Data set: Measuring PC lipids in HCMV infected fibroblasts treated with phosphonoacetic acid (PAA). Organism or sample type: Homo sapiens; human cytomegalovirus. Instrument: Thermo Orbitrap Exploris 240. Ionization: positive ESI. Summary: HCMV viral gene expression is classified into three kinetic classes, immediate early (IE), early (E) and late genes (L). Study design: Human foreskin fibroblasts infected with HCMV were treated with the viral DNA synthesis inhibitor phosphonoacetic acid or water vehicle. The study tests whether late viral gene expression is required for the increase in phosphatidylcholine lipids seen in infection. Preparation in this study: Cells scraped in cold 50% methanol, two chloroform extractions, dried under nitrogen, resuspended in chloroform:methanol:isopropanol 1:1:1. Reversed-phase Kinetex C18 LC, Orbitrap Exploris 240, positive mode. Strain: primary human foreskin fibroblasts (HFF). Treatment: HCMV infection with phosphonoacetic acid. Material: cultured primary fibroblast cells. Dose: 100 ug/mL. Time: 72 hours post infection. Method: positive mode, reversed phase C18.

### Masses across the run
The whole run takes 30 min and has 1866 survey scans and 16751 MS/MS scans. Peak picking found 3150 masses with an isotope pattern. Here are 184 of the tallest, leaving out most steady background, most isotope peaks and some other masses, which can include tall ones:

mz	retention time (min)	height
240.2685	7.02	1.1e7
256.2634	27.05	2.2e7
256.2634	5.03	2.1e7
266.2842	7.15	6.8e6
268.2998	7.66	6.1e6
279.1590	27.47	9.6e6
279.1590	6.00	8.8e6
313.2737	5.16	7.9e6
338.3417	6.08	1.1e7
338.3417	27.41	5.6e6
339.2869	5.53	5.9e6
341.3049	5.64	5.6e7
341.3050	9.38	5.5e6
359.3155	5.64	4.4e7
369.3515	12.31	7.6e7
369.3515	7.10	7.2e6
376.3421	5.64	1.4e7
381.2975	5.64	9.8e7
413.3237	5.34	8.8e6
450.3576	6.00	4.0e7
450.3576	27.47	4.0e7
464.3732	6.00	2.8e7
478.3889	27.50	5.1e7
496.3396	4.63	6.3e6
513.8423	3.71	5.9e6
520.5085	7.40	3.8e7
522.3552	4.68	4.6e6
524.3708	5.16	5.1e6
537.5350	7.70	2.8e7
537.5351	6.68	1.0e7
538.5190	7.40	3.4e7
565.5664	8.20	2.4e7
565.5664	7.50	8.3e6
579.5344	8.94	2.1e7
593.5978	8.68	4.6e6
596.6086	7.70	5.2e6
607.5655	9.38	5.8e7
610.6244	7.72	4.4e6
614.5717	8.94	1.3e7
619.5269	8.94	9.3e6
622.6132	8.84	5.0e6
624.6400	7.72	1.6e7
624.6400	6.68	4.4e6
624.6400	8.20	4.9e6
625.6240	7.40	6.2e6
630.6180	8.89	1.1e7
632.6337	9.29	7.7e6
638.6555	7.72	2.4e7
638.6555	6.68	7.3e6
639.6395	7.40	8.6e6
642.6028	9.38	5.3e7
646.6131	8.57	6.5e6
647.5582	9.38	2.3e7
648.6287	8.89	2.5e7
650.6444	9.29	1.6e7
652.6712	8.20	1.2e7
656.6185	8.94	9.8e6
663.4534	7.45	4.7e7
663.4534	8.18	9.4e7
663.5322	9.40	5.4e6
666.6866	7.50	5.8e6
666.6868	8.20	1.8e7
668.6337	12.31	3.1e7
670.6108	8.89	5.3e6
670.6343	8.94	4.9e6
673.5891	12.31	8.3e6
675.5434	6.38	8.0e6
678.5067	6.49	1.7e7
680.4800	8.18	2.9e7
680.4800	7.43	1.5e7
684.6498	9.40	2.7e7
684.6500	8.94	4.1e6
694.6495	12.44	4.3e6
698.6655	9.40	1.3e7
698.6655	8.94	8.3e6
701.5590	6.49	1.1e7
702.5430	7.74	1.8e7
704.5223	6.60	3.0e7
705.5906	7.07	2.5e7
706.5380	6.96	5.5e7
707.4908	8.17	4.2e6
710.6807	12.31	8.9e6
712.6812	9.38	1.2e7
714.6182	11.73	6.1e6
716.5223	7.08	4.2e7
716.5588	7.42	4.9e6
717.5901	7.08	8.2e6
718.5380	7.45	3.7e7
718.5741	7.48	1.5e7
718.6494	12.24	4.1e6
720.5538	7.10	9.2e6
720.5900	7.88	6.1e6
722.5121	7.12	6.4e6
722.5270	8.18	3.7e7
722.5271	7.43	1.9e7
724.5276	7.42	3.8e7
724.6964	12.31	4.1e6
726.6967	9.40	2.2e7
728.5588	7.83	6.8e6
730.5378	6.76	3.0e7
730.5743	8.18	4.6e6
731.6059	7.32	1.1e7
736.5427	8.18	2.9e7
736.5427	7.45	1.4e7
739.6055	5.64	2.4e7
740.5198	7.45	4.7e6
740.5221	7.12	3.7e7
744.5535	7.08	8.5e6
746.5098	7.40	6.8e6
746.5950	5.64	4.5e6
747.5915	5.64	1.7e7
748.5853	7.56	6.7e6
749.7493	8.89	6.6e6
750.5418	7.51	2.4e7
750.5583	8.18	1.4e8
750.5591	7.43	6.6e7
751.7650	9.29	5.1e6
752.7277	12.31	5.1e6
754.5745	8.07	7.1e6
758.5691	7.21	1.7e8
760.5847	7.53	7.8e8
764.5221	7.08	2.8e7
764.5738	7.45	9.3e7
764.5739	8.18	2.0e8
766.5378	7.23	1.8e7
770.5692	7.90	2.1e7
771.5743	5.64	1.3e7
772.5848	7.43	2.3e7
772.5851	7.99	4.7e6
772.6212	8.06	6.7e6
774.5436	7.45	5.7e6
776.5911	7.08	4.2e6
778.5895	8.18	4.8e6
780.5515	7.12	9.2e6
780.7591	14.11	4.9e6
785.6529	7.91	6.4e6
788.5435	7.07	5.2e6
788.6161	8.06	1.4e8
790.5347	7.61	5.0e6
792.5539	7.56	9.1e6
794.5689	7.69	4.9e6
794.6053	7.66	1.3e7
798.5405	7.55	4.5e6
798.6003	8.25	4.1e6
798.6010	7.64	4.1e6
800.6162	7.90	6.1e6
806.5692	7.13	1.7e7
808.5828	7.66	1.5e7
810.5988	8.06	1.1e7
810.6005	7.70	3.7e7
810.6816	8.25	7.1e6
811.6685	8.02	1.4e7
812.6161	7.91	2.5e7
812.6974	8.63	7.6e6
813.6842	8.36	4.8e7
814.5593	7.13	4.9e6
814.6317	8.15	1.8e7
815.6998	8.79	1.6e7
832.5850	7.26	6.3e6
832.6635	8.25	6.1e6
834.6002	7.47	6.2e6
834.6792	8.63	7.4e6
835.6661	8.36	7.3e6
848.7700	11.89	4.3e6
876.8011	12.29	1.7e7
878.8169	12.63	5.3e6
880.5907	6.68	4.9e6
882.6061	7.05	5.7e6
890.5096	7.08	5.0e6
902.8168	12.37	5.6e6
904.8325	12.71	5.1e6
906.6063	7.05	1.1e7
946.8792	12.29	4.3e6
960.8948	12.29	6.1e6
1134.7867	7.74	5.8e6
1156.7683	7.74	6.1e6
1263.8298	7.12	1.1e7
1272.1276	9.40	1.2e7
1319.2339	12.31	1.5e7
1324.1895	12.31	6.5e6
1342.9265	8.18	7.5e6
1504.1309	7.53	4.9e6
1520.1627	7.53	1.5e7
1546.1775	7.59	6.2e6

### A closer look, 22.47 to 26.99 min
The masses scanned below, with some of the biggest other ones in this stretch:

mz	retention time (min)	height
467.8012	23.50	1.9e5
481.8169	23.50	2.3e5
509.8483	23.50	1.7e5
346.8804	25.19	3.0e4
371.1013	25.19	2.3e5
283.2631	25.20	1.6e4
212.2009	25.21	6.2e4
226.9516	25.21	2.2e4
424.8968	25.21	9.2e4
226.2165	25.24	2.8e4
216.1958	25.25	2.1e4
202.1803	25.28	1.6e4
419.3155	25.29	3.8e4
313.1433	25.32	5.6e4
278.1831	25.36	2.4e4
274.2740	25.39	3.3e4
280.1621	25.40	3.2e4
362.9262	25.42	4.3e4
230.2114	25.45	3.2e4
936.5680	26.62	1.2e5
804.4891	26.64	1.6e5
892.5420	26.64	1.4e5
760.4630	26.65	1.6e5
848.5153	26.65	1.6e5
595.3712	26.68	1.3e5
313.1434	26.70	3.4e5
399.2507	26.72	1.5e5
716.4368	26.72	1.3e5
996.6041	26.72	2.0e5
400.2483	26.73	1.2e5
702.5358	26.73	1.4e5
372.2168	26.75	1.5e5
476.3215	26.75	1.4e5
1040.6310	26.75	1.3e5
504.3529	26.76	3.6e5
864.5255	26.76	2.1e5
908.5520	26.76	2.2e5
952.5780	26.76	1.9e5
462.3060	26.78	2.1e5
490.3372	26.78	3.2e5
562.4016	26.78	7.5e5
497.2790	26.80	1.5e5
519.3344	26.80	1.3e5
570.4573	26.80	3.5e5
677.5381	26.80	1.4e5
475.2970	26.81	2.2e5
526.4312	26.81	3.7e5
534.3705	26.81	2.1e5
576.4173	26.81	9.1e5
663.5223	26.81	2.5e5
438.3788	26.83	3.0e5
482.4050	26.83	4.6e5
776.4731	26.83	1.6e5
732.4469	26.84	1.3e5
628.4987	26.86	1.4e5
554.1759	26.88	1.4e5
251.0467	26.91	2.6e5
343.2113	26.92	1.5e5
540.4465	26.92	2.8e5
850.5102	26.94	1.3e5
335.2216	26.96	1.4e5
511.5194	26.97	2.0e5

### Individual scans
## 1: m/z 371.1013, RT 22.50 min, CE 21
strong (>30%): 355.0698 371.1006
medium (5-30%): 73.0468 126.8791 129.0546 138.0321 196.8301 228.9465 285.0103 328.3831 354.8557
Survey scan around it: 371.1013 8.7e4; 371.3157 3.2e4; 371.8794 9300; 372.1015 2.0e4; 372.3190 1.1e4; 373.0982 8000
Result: Reads as siloxane background ion.

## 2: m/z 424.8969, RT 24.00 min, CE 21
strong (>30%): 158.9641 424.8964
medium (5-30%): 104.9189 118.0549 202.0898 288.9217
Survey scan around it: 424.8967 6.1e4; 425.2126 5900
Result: Reads as inorganic or metal-containing ion.

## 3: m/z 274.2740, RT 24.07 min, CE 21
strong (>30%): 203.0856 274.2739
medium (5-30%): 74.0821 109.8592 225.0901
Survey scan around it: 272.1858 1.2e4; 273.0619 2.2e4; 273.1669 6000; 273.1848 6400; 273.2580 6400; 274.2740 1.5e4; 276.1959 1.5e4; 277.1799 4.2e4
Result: Tentative composition C16H36NO2+. Much of the strong signal is not assigned to this ion.

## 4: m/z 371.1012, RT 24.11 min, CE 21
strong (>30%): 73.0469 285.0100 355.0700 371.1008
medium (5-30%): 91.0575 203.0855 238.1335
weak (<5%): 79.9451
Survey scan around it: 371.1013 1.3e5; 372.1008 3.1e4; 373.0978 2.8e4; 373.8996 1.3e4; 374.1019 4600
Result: Reads as siloxane background ion.

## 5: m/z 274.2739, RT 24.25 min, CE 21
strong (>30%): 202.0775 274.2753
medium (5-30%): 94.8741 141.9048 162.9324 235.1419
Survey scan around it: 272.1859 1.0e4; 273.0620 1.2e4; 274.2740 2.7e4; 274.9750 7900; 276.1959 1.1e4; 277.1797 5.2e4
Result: Tentative composition C16H36NO2+. Much of the strong signal is not assigned to this ion.

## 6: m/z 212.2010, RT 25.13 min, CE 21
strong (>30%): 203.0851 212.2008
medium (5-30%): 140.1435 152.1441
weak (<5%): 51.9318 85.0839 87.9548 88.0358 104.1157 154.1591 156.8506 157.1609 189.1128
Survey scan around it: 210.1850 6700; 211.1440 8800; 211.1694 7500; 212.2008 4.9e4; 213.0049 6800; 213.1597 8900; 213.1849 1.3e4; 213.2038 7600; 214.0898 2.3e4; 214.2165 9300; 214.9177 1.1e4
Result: Tentative composition C13H26NO+. This scan alone may not settle the call.

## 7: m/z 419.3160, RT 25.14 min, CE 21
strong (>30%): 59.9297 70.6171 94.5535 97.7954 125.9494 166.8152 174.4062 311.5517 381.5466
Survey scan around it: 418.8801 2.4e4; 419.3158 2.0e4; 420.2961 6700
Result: Tentative composition C26H43O4+. This scan alone may not settle the call. Much of the strong signal is not assigned to this ion. The spectrum may be mixed.

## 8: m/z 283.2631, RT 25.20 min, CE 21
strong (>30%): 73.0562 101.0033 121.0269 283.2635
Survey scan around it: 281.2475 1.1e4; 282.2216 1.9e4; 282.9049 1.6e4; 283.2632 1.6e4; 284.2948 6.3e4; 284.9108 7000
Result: Tentative composition C18H35O2+. The spectrum may be mixed.

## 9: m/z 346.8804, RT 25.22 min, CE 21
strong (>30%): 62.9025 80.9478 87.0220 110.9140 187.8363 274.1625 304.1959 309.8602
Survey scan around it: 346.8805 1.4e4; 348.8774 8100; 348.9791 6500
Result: Reads as inorganic or metal-containing ion.

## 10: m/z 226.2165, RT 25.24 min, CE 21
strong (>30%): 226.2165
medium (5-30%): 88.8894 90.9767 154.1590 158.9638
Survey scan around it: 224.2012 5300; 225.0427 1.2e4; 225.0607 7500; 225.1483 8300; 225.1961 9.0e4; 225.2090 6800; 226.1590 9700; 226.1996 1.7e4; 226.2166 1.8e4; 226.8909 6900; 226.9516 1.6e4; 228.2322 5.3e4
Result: The ion is C14H28NO+. This scan alone may not settle the call. The spectrum may be mixed.

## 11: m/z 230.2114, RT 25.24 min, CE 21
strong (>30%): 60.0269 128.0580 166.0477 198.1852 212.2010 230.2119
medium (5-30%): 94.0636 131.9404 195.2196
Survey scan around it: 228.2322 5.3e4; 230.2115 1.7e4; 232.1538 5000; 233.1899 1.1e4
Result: Tentative composition C13H28NO2+.

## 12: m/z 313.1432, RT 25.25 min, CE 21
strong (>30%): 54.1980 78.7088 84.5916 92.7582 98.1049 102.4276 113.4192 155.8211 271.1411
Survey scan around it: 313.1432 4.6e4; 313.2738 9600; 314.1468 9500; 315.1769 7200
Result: Tentative composition C19H21O4+. This scan alone may not settle the call. Much of the strong signal is not assigned to this ion.

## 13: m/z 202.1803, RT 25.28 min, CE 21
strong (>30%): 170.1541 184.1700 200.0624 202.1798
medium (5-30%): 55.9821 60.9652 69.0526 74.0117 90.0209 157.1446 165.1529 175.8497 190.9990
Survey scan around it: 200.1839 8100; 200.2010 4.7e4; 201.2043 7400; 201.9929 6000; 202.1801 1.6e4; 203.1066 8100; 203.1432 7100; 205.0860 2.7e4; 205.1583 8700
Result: Assigned ions: 184.1700 C11H22NO+, 170.1541 C10H20NO+. The ion is C11H24NO2+.

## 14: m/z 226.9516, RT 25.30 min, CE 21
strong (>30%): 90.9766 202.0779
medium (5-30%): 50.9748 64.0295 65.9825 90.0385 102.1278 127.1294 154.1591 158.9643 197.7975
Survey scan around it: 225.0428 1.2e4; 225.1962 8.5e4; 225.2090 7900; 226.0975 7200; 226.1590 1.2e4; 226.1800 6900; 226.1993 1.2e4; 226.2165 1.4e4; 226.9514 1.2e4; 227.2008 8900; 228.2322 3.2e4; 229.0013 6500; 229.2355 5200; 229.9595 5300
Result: Reads as salt cluster ion. This scan alone may not settle the call.

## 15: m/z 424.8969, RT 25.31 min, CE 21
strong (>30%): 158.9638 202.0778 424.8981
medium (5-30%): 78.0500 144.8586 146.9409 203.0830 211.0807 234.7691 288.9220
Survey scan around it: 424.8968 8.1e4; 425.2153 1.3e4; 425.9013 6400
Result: Reads as inorganic or metal-containing ion. This scan alone may not settle the call.

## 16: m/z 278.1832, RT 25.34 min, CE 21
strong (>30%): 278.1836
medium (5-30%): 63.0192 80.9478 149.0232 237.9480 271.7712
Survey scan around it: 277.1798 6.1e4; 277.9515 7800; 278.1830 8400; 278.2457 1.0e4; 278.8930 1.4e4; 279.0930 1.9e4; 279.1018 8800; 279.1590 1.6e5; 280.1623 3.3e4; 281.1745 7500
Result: Tentative composition C17H25O3+. The selected precursor is its M+1 isotope peak. The spectrum may be mixed.

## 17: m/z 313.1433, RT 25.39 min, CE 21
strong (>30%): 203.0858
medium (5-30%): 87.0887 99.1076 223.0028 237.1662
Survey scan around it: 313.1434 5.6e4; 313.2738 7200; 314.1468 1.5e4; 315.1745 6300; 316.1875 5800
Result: Tentative composition C19H21O4+.

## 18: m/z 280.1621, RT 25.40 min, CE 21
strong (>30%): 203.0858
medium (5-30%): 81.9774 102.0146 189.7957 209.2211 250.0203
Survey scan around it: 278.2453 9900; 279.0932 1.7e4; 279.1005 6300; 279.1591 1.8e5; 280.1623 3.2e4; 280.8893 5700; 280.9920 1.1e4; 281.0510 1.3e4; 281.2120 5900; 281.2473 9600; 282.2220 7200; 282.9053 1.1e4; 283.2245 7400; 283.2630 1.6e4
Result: Tentative composition C16H23O4+. The selected precursor is its M+1 isotope peak.

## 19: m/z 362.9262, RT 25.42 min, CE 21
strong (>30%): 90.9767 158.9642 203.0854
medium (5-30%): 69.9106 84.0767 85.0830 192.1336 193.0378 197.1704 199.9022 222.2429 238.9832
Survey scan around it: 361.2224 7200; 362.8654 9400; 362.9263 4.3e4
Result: Reads as salt cluster ion.

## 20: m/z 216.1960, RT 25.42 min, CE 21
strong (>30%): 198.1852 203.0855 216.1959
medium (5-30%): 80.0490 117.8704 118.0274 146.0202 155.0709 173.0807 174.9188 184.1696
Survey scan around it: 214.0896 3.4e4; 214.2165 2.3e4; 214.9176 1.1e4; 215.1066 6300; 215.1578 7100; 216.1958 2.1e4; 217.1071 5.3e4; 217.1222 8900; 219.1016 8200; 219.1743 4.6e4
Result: The ion is C12H26NO2+. This scan alone may not settle the call. Much of the strong signal is not assigned to this ion.

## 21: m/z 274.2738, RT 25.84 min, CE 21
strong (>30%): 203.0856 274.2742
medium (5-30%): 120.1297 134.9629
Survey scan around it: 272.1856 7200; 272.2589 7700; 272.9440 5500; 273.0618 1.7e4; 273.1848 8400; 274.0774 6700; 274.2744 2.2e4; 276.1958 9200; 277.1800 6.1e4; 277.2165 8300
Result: Tentative composition C16H36NO2+. Much of the strong signal is not assigned to this ion.

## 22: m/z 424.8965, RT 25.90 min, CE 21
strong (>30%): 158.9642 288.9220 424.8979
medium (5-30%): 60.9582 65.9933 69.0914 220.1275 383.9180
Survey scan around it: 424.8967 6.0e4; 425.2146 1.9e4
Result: Reads as inorganic or metal-containing ion.

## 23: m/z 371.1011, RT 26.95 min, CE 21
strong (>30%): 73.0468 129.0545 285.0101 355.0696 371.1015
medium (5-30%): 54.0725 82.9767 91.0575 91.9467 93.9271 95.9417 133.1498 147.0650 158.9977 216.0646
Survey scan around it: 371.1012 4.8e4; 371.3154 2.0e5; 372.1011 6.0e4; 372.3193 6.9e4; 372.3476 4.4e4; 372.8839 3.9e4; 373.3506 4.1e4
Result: Reads as siloxane background ion. The spectrum may be mixed.

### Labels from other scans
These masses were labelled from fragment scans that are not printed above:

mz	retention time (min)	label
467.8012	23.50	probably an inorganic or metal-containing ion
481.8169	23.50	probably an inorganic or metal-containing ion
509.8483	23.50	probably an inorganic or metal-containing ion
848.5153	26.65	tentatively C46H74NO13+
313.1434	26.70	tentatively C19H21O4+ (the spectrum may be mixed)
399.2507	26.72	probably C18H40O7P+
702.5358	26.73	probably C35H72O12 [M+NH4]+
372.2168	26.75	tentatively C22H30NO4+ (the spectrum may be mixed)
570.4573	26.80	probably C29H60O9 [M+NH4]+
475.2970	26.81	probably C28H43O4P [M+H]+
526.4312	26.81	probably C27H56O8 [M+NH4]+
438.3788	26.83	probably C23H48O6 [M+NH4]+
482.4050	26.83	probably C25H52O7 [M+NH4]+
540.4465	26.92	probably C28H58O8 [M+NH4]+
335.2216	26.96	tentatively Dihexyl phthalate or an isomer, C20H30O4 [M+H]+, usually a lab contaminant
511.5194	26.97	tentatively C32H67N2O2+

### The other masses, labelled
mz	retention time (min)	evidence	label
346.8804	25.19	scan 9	probably an inorganic or metal-containing ion
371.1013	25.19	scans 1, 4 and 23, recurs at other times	probably a siloxane background ion (perhaps background, or a peak's tail)
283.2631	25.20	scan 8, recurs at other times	tentatively C18H35O2+ (the spectrum may be mixed) (perhaps background, or a peak's tail)
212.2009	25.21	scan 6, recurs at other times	tentatively C13H26NO+ (perhaps background, or a peak's tail)
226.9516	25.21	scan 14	probably a salt cluster ion
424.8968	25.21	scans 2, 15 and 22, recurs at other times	probably an inorganic or metal-containing ion (perhaps background, or a peak's tail)
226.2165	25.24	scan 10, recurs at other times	probably C14H28NO+ (the spectrum may be mixed) (perhaps background, or a peak's tail)
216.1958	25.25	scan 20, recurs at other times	probably C12H26NO2+ (the spectrum may be mixed) (perhaps background, or a peak's tail)
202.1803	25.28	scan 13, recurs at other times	probably C11H24NO2+ (perhaps background, or a peak's tail)
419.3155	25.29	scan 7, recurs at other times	tentatively C26H43O4+ (the spectrum may be mixed) (perhaps background, or a peak's tail)
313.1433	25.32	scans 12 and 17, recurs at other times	tentatively C19H21O4+ (the spectrum may be mixed) (perhaps background, or a peak's tail)
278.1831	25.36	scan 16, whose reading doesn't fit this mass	unknown
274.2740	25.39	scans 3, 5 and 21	tentatively C16H36NO2+ (the spectrum may be mixed)
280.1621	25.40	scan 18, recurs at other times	perhaps an isotope peak of C16H23O4+ (perhaps background, or a peak's tail)
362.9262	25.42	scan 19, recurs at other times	probably a salt cluster ion (perhaps background, or a peak's tail)
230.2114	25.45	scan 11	tentatively C13H28NO2+
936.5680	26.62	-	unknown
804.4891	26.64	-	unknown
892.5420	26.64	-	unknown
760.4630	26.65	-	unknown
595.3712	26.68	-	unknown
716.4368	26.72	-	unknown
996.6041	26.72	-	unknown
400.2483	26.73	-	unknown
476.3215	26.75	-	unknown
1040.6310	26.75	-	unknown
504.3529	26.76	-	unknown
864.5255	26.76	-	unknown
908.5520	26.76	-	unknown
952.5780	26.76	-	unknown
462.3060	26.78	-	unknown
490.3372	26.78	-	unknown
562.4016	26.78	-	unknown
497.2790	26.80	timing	probably [M+Na]+ of the molecule that gives 475.2970 (C28H43O4P)
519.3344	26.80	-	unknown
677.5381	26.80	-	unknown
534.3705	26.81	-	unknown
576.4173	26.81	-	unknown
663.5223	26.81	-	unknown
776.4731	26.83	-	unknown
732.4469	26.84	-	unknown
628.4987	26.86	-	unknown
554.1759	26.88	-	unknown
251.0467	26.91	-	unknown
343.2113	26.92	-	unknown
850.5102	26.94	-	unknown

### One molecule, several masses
- At 26.81 min, 2 masses probably come from one molecule, C28H43O4P: 475.2970 [M+H]+ and 497.2790 [M+Na]+.